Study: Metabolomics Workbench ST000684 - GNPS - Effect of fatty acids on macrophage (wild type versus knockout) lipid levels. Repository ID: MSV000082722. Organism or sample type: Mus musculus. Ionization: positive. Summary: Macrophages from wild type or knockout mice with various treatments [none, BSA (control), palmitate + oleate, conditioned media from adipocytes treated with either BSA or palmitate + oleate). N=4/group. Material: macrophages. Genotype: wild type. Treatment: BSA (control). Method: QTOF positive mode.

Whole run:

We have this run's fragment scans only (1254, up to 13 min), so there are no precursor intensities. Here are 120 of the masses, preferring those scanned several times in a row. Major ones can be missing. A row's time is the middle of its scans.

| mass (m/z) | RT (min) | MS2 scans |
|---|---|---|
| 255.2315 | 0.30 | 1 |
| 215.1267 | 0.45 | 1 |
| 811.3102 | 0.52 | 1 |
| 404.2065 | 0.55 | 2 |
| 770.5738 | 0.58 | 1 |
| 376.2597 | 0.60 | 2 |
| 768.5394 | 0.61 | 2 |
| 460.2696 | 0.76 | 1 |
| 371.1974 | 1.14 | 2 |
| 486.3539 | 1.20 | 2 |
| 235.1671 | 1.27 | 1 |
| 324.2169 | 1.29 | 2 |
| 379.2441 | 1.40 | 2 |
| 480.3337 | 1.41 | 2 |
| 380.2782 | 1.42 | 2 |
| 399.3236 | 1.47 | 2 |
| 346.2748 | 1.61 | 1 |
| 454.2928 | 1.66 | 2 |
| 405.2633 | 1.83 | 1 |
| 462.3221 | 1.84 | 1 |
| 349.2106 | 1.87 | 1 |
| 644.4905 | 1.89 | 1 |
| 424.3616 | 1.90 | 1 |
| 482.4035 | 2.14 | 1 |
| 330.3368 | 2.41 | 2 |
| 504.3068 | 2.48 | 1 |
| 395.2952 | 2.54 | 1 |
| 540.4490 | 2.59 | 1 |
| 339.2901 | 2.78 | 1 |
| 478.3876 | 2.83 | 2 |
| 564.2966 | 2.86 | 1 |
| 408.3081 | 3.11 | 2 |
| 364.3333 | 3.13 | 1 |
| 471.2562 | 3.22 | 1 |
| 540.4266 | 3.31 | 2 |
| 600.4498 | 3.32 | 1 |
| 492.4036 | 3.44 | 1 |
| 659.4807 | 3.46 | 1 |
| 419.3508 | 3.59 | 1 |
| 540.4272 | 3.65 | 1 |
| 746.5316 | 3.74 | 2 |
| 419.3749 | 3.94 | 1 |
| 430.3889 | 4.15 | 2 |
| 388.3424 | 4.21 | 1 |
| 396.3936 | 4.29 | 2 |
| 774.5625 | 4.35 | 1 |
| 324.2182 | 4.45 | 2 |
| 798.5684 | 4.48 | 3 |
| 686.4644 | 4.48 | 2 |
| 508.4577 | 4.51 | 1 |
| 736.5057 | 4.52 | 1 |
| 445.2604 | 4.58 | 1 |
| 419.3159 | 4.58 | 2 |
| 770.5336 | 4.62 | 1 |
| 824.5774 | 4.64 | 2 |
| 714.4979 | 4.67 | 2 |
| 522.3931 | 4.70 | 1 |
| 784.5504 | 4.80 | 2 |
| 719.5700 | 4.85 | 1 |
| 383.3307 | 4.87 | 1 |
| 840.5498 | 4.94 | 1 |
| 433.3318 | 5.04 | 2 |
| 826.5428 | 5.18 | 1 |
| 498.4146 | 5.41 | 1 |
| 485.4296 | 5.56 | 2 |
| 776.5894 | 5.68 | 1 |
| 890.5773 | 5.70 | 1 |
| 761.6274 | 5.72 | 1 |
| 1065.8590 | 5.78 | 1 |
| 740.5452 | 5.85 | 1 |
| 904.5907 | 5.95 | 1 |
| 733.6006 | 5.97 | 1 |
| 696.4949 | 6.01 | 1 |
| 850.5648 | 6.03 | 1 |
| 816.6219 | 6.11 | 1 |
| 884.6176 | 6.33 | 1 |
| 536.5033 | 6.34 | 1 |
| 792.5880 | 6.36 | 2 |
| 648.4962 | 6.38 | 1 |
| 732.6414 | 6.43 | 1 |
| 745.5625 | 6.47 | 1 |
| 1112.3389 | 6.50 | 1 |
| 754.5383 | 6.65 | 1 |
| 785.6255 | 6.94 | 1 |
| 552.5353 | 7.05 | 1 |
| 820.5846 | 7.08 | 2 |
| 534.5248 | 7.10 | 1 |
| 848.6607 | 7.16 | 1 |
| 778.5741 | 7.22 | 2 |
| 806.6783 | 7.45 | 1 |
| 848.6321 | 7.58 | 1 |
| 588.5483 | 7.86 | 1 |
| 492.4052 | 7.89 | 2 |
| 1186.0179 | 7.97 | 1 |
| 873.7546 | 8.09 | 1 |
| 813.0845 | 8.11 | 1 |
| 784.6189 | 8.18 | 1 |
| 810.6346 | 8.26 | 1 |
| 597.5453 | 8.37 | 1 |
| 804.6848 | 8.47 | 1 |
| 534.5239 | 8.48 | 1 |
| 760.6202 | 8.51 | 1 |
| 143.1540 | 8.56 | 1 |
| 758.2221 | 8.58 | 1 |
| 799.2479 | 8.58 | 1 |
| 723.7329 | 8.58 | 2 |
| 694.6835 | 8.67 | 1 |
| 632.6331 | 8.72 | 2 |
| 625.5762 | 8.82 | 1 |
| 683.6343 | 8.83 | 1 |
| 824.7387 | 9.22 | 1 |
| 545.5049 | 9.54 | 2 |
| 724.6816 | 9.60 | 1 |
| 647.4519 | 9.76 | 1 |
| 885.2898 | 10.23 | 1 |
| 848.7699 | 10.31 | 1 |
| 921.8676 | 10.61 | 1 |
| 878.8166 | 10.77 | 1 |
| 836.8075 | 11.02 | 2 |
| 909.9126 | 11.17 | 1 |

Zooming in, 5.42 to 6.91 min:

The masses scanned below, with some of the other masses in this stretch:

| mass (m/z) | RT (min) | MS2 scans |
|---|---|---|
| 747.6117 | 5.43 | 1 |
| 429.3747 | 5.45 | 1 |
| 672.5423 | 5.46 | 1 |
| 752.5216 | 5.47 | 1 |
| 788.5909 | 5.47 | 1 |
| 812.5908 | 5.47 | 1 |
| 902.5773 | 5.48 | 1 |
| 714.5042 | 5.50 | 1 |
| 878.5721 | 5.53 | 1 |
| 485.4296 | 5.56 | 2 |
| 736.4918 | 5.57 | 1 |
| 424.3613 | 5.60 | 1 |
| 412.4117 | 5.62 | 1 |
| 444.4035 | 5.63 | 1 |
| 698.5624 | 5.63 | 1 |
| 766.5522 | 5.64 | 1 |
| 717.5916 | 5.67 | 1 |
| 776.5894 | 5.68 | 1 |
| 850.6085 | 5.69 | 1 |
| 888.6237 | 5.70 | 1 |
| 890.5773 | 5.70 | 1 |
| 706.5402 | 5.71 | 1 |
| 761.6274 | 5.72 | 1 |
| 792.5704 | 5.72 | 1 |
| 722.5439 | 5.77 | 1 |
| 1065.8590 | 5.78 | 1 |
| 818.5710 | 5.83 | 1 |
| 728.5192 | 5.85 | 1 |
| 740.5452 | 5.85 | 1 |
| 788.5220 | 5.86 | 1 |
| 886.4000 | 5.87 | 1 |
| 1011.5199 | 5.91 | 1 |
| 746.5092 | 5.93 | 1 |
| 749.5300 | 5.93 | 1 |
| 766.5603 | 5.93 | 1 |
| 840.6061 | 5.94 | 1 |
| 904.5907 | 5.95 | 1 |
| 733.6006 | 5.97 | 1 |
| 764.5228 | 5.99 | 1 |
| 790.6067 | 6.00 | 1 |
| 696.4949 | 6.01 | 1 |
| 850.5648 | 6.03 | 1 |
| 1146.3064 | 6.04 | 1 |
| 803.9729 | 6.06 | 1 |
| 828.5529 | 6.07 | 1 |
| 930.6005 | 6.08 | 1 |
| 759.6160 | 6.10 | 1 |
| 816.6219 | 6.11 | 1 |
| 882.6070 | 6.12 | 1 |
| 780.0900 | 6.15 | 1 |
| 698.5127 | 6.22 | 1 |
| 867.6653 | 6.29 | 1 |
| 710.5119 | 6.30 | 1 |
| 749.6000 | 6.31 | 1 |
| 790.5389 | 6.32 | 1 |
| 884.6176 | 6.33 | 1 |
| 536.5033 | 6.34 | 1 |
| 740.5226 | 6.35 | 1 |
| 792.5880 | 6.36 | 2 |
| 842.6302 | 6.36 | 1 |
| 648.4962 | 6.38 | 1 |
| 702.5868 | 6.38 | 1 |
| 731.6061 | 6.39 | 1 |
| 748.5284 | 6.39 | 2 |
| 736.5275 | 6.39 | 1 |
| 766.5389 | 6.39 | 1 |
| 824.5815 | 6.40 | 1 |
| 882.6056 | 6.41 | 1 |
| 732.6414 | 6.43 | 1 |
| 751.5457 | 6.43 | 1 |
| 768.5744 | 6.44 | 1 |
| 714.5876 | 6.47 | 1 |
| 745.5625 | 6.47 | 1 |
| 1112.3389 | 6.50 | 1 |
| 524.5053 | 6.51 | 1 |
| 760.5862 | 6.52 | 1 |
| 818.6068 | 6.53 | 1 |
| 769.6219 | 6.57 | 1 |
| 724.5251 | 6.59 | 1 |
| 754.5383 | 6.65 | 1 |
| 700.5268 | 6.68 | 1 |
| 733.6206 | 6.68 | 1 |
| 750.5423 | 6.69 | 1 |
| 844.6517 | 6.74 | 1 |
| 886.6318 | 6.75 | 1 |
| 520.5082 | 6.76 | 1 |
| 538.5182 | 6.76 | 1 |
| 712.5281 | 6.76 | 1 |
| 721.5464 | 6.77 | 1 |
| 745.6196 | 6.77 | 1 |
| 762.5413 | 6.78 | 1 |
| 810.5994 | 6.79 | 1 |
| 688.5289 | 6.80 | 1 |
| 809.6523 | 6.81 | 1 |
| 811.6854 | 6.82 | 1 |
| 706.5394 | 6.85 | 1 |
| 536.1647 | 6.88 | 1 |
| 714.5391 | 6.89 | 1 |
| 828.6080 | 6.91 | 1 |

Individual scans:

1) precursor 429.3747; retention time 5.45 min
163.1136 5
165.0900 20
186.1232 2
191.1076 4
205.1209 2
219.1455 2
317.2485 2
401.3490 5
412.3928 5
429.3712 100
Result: Best ion formula, uncertain: C29H49O2+.
Annotated peaks: 165.0900: C10H13O2+; 191.1076: C12H15O2+; 205.1209: C13H17O2+; 317.2485: C21H33O2+; 429.3712: precursor

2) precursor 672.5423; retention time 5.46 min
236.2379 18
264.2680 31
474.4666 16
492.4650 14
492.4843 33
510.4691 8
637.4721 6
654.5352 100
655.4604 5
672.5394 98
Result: hexosylceramide; HexCer 32:1;O2; C38H73NO8; [M+H]+. Sum composition; the individual chains are not resolved.
Annotated peaks: 236.2379: C16H30N+; 264.2680: C18H34N+; 474.4666: C32H60NO+; 492.4650: C36H60+•; 510.4691: C35H60NO+; 672.5394: precursor

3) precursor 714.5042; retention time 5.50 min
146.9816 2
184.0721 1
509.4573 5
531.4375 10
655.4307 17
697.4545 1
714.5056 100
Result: Ion C37H74NNaO8P+, likely [M+Na]+ of C37H74NO8P; structure open.
Annotated peaks: 146.9816: C2H5NaO4P+; 655.4307: C34H65NaO8P+; 714.5056: precursor

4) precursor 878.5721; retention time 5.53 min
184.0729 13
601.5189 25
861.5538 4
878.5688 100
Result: The ion is C45H85NO13P+.
Annotated peaks: 184.0729: C5H15NO4P+; 601.5189: C39H69O4+; 861.5538: C45H82O13P+; 878.5688: precursor

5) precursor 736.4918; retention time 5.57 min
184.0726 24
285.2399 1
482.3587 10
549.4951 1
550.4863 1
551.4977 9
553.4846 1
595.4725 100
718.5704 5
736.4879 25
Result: Comes out with scan 3, and the two masses fit one molecule, C37H74NO8P, as [M+Na]+ there and [M+2Na-H]+ here. Going by this scan only: The ion is C41H71NO8P+. Likely class: Glycerophospholipids.
Annotated peaks: 184.0726: C5H15NO4P+; 595.4725: C39H63O4+; 736.4879: precursor

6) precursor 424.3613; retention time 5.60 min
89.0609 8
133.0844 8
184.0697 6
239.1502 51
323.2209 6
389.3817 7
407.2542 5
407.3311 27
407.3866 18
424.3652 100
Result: Likely Laureth-5, CCCCCCCCCCCCOCCOCCOCCOCCOCCO or a close isomer (C22H46O6, [M+NH4]+).

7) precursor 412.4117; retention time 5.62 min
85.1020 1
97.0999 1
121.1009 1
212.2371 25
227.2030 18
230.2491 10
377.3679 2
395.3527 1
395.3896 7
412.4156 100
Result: Ion C26H54NO2+, likely [M+H]+ of C26H53NO2; structure open. Likely class: Fatty Acyls.
Annotated peaks: 121.1009: C9H13+; 212.2371: C14H30N+; 230.2491: C14H32NO+; 395.3896: C26H51O2+; 412.4156: precursor
Candidates for C26H53NO2 [M+H]+, with the chance of each: CCCCCCCCCCCCNCCOC(=O)CCCCCCCCCCC (in silico) 14%; none of these 86%

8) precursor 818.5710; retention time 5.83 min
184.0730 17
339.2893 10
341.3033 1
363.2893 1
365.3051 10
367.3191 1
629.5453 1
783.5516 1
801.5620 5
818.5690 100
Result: The ion is best explained as C47H81NO8P+.
Annotated peaks: 184.0730: C5H15NO4P+; 339.2893: C21H39O3+; 341.3033: C21H41O3+; 363.2893: C23H39O3+; 365.3051: C23H41O3+; 367.3191: C23H43O3+; 801.5620: C47H80NO7P+•; 818.5690: precursor

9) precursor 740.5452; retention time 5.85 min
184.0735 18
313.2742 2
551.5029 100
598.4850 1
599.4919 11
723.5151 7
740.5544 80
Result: Fragments are those of a phosphatidylglycerol (or its isomer BMP). Mass fits PG 32:0, C38H75O10P, as [M+NH4]+.
Annotated peaks: 551.5029: C35H67O4+; 599.4919: C35H67O7+; 723.5151: C38H76O10P+

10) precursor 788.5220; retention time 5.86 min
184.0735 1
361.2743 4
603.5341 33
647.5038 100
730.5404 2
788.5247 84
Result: Fragments are those of a phosphatidylethanolamine. Mass fits PE 40:8, C45H74NO8P, as [M+H]+. Sum composition; the individual chains are not resolved.
Annotated peaks: 603.5341: C39H71O4+; 647.5038: C43H67O4+; 788.5247: precursor

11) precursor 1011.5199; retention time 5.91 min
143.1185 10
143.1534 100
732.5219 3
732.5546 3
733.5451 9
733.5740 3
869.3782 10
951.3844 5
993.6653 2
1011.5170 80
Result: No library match. No confident formula. Low-mass fragments fit 143.1534 C8H19N2+, 143.1185 C7H15N2O+.

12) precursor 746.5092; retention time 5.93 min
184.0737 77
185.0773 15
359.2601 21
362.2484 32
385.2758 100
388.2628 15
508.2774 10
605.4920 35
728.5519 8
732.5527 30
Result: The ion is C43H73NO7P+.
Annotated peaks: 184.0737: C5H15NO4P+; 362.2484: C25H32NO+; 605.4920: C41H65O3+

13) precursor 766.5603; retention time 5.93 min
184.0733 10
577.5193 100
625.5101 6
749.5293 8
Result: Ion C40H81NO10P+, likely [M+NH4]+ of C40H77O10P; structure open. Likely class: Glycerophospholipids.
Annotated peaks: 184.0733: C5H15NO4P+; 577.5193: C37H69O4+; 749.5293: C40H78O10P+

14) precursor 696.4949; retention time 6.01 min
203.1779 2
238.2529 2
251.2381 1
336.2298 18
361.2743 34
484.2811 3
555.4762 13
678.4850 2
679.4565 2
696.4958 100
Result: A weak lead: PE O-34:5, C39H70NO7P, [M+H]+.
Annotated peaks: 203.1779: C15H23+; 238.2529: C16H32N+; 361.2743: C23H37O3+; 484.2811: C25H43NO6P+; 555.4762: C37H63O3+; 678.4850: C39H69NO6P+; 696.4958: precursor

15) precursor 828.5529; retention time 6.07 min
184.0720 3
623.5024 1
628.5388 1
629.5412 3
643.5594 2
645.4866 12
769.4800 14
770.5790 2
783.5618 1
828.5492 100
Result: Ion C46H80NNaO8P+, likely [M+Na]+ of C46H80NO8P; structure open. Likely class: Glycerophospholipids.
Annotated peaks: 769.4800: C43H71NaO8P+; 828.5492: precursor

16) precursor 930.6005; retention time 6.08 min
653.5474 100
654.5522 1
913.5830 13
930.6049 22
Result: Ion C49H89NO13P+, likely [M+NH4]+ of C49H85O13P; structure open. Likely class: Glycerophospholipids.
Annotated peaks: 913.5830: C49H86O13P+; 930.6049: precursor

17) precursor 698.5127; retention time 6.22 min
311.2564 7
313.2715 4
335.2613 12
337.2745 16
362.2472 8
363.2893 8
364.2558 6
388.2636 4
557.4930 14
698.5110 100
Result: Ion C39H73NO7P+, likely [M+H]+ of C39H72NO7P; structure open. A better scan would help confirm this.
Annotated peaks: 311.2564: C19H35O3+; 313.2715: C19H37O3+; 335.2613: C24H33N+•; 337.2745: C21H37O3+; 363.2893: C23H39O3+; 388.2636: C20H39NO4P+; 557.4930: C37H65O3+; 698.5110: precursor

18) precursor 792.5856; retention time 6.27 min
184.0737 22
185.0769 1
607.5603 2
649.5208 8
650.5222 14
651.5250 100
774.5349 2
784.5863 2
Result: A weak lead: PC O-38:6, C46H82NO7P, [M+H]+. A better scan would help confirm this.
Annotated peaks: 184.0737: C5H15NO4P+

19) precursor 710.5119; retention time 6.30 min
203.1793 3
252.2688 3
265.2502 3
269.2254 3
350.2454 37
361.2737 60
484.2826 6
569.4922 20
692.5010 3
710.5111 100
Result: Best ion formula, uncertain: C40H73NO7P+.
Annotated peaks: 203.1793: C15H23+; 252.2688: C17H34N+; 269.2254: C20H29+; 361.2737: C23H37O3+; 484.2826: C25H43NO6P+; 569.4922: C38H65O3+; 692.5010: C40H71NO6P+; 710.5111: precursor

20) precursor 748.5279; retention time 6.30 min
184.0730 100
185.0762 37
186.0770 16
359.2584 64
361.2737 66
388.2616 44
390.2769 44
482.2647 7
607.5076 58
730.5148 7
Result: The ion is C43H75NO7P+. Likely class: Glycerophospholipids.
Annotated peaks: 184.0730: C5H15NO4P+; 359.2584: C23H35O3+; 361.2737: C23H37O3+; 482.2647: C25H41NO6P+; 607.5076: C41H67O3+; 730.5148: C43H73NO6P+

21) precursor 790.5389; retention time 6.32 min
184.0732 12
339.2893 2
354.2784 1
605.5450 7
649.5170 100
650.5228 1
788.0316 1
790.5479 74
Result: Precursor ion composition C45H77NO8P+; no structure assigned.
Annotated peaks: 184.0732: C5H15NO4P+

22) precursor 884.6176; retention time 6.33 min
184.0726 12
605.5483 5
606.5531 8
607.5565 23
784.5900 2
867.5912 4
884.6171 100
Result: Level 3: PC 44:9 | C52H86NO8P | [M+H]+. Sum composition; the individual chains are not resolved.
Annotated peaks: 184.0726: C5H15NO4P+; 605.5483: C39H73O4+; 867.5912: C52H84O8P+; 884.6171: precursor

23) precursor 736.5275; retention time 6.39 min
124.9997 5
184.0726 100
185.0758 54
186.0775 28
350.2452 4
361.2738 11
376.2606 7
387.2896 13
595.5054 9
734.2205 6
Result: Best ion formula, uncertain: C42H75NO7P+.
Annotated peaks: 124.9997: C2H6O4P+; 184.0726: C5H15NO4P+; 361.2738: C23H37O3+; 387.2896: C25H39O3+

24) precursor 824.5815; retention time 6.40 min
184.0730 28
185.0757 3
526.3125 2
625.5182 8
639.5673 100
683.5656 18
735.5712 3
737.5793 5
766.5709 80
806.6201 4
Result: Best ion formula, uncertain: C46H83NO9P+.
Annotated peaks: 184.0730: C5H15NO4P+; 639.5673: C43H75O3+; 766.5709: C44H81NO7P+

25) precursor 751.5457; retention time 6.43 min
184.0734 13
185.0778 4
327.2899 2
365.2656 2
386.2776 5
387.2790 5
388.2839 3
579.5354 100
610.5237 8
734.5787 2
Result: The ion is C40H80O10P+. Likely class: Glycerophospholipids.
Annotated peaks: 579.5354: C37H71O4+

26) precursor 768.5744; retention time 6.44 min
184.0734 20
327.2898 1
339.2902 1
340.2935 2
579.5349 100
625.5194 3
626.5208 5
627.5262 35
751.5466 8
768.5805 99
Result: The ion is C40H83NO10P+.
Annotated peaks: 184.0734: C5H15NO4P+; 579.5349: C37H71O4+; 751.5466: C40H80O10P+; 768.5805: precursor

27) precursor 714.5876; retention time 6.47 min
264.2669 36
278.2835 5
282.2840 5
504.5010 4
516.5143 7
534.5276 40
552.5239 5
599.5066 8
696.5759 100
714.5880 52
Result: The fragments point to hexosylceramide: HexCer 18:1;O2/17:0, C41H79NO8, [M+H]+. Double-bond positions are not determined.
Annotated peaks: 264.2669: C18H34N+; 278.2835: C19H36N+; 516.5143: C35H66NO+; 534.5276: C35H68NO2+; 599.5066: C39H67O4+; 696.5759: C41H78NO7+; 714.5880: precursor

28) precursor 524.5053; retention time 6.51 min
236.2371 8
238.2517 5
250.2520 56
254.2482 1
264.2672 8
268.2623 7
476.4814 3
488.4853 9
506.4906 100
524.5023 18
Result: A weak lead: Cer 33:1;O2, C33H65NO3, [M+H]+.
Annotated peaks: 236.2371: C16H30N+; 238.2517: C16H32N+; 250.2520: C17H32N+; 264.2672: C18H34N+; 268.2623: C17H34NO+; 488.4853: C33H62NO+; 506.4906: C33H64NO2+; 524.5023: precursor

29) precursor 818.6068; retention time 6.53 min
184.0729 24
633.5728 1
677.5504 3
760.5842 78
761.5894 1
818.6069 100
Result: Best ion formula, uncertain: C48H85NO7P+. A better scan would help confirm this.

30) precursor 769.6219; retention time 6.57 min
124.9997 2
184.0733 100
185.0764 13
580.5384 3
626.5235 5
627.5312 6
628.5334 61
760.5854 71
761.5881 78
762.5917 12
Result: Formula only (level 4): ion C44H86N2O6P+; adduct uncertain.
Annotated peaks: 184.0733: C5H15NO4P+; 626.5235: C37H73NO4P+

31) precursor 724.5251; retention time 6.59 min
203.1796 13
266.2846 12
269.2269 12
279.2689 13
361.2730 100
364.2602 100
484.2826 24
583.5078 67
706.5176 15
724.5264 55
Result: A weak lead: PE O-36:5, C41H74NO7P, [M+H]+.
Annotated peaks: 203.1796: C15H23+; 266.2846: C18H36N+; 269.2269: C20H29+; 279.2689: C19H35O+; 361.2730: C23H37O3+; 364.2602: C18H39NO4P+; 484.2826: C25H43NO6P+; 583.5078: C39H67O3+; 706.5176: C41H73NO6P+; 724.5264: precursor

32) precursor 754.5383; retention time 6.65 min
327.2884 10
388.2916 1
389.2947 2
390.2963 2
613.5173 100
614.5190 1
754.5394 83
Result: [M+H]+ of PE 37:4, C42H76NO8P (rule-based lipid annotation). Sum composition; the individual chains are not resolved.
Annotated peaks: 327.2884: C20H39O3+; 613.5173: C40H69O4+; 754.5394: precursor

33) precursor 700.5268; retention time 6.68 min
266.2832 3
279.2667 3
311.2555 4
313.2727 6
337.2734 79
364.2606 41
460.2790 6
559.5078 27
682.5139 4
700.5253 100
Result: A weak lead: PE O-34:3, C39H74NO7P, [M+H]+.
Annotated peaks: 266.2832: C18H36N+; 279.2667: C19H35O+; 311.2555: C19H35O3+; 313.2727: C19H37O3+; 337.2734: C21H37O3+; 460.2790: C23H43NO6P+; 559.5078: C37H67O3+; 682.5139: C39H73NO6P+; 700.5253: precursor

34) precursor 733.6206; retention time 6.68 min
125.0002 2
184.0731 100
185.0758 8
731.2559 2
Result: Lipid SM 36:0;O2 (C41H85N2O6P, [M+H]+); chains and positions are not fixed.
Annotated peaks: 184.0731: C5H15NO4P+

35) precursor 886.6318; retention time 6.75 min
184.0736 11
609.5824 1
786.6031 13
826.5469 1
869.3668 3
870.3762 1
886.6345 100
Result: Level 3: PC 44:8 | C52H88NO8P | [M+H]+. Sum composition; the individual chains are not resolved.
Annotated peaks: 184.0736: C5H15NO4P+; 609.5824: C39H77O4+; 886.6345: precursor

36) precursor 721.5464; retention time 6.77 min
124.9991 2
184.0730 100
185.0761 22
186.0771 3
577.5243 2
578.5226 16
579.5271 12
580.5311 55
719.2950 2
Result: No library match. Ranked ion formulas (unconfirmed): C38H78N2O8P+, score 0.14.

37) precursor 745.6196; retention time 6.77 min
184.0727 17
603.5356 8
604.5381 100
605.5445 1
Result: The ion is C42H86N2O6P+.

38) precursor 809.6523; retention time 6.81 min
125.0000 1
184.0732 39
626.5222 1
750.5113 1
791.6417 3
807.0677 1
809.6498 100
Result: Probably SM 42:4;O2, C47H89N2O6P, as [M+H]+. A better scan would help confirm this.
Annotated peaks: 184.0732: C5H15NO4P+; 791.6417: C47H88N2O5P+; 809.6498: precursor

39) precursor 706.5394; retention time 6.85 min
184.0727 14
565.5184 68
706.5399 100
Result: The ion is C38H77NO8P+.
Annotated peaks: 184.0727: C5H15NO4P+; 565.5184: C36H69O4+; 706.5399: precursor

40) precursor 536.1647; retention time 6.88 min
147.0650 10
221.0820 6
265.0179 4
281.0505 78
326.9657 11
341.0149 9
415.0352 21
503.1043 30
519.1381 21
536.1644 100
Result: Reads as siloxane background ion.

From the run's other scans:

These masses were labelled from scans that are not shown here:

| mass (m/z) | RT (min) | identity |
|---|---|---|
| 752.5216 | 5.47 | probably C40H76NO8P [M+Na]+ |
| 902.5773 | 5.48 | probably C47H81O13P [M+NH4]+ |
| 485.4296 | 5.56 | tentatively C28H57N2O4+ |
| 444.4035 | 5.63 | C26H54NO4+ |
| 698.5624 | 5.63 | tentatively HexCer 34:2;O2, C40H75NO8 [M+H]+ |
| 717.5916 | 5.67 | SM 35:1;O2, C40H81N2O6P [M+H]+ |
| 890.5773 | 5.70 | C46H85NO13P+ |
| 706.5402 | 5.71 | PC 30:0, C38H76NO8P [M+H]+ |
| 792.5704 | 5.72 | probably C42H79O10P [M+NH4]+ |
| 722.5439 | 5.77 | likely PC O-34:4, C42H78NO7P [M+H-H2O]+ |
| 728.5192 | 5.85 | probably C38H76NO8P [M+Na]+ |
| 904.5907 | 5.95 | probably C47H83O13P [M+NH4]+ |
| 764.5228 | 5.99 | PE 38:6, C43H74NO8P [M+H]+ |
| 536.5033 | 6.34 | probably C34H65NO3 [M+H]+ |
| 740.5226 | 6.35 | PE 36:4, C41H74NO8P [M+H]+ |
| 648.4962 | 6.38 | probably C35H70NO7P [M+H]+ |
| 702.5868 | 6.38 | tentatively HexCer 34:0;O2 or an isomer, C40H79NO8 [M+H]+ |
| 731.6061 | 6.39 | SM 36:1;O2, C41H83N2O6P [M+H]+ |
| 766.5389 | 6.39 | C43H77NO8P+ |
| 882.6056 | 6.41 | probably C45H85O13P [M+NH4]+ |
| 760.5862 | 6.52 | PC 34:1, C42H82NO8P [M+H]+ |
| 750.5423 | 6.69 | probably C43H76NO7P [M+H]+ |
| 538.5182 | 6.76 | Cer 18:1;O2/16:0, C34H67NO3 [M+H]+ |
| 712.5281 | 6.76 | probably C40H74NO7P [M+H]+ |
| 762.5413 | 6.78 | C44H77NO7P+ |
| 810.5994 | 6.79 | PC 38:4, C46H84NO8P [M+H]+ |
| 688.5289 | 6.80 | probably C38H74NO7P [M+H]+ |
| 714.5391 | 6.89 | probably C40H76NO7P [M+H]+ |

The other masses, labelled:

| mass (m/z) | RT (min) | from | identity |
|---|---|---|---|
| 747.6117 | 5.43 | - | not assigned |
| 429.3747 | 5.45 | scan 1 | tentatively C29H49O2+ |
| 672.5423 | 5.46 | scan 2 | HexCer 32:1;O2, C38H73NO8 [M+H]+ |
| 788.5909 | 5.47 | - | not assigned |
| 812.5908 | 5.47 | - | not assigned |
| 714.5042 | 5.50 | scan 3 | probably C37H74NO8P [M+Na]+ |
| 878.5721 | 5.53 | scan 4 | C45H85NO13P+ |
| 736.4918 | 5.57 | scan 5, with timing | C41H71NO8P+, though it may just be [M+2Na-H]+ of the molecule that gives 714.5042 (C37H74NO8P) |
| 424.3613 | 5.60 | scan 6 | likely Laureth-5 or an isomer, C22H46O6 [M+NH4]+, usually a lab contaminant |
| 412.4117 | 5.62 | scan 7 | probably C26H53NO2 [M+H]+ |
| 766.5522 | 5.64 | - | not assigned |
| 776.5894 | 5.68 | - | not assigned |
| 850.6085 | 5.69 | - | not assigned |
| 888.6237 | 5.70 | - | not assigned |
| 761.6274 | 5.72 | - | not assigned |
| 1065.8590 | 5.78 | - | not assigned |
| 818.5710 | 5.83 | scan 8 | C47H81NO8P+ |
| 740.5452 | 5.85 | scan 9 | PG 32:0 or its isomer BMP, C38H75O10P [M+NH4]+ |
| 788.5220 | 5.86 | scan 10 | PE 40:8, C45H74NO8P [M+H]+ |
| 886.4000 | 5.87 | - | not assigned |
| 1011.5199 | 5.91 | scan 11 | not assigned |
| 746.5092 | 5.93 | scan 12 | C43H73NO7P+ |
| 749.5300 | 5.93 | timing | probably [M+H]+ of the molecule that gives 766.5603 (C40H77O10P) |
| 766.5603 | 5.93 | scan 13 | probably C40H77O10P [M+NH4]+ |
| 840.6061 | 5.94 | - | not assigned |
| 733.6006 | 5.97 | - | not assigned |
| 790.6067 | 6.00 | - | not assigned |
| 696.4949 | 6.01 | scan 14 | tentatively PE O-34:5, C39H70NO7P [M+H]+ |
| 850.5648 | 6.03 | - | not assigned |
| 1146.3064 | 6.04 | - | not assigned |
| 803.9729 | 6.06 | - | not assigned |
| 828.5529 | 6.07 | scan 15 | probably C46H80NO8P [M+Na]+ |
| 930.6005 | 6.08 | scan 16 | probably C49H85O13P [M+NH4]+ |
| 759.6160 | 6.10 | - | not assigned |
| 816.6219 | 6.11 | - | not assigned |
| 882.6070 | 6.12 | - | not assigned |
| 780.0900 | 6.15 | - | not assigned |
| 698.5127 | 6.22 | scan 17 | probably C39H72NO7P [M+H]+ |
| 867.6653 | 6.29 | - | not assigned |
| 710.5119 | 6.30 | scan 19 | tentatively C40H73NO7P+ |
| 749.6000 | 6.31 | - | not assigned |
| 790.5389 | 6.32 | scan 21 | C45H77NO8P+ |
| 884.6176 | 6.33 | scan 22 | PC 44:9, C52H86NO8P [M+H]+ |
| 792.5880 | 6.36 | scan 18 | tentatively PC O-38:6, C46H82NO7P [M+H]+ |
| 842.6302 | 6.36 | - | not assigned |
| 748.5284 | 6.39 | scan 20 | C43H75NO7P+ |
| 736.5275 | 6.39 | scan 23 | tentatively C42H75NO7P+ |
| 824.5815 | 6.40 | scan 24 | tentatively C46H83NO9P+ |
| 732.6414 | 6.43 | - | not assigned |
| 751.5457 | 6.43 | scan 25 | C40H80O10P+ |
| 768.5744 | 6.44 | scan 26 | C40H83NO10P+ |
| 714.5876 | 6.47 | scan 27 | HexCer 18:1;O2/17:0, C41H79NO8 [M+H]+ |
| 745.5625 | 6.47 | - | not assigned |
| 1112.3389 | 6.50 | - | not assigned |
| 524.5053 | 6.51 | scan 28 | tentatively Cer 33:1;O2, C33H65NO3 [M+H]+ |
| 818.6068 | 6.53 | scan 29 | tentatively C48H85NO7P+ |
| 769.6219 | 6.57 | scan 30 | C44H86N2O6P+ |
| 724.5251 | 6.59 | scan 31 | tentatively PE O-36:5, C41H74NO7P [M+H]+ |
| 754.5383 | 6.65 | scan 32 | PE 37:4, C42H76NO8P [M+H]+ |
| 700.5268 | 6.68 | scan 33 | tentatively PE O-34:3, C39H74NO7P [M+H]+ |
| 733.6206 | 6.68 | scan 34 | SM 36:0;O2, C41H85N2O6P [M+H]+ |
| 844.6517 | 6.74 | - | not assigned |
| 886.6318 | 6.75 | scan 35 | PC 44:8, C52H88NO8P [M+H]+ |
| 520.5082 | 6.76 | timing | probably [M+H-H2O]+ of the molecule that gives 538.5182 (Cer 18:1;O2/16:0) |
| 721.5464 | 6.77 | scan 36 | not assigned |
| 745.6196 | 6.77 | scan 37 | probably C42H86N2O6P+ |
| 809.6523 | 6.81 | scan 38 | likely SM 42:4;O2, C47H89N2O6P [M+H]+ |
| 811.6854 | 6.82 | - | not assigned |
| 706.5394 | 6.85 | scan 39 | C38H77NO8P+ |
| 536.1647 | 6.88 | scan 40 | probably a siloxane background ion |
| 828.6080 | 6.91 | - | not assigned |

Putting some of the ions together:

- At 5.93 min, 2 masses probably come from one molecule, C40H77O10P: 766.5603 [M+NH4]+ and 749.5300 [M+H]+.
- At 6.76 min, 2 masses probably come from one molecule, Cer 18:1;O2/16:0 (C34H67NO3): 538.5182 [M+H]+ and 520.5082 [M+H-H2O]+.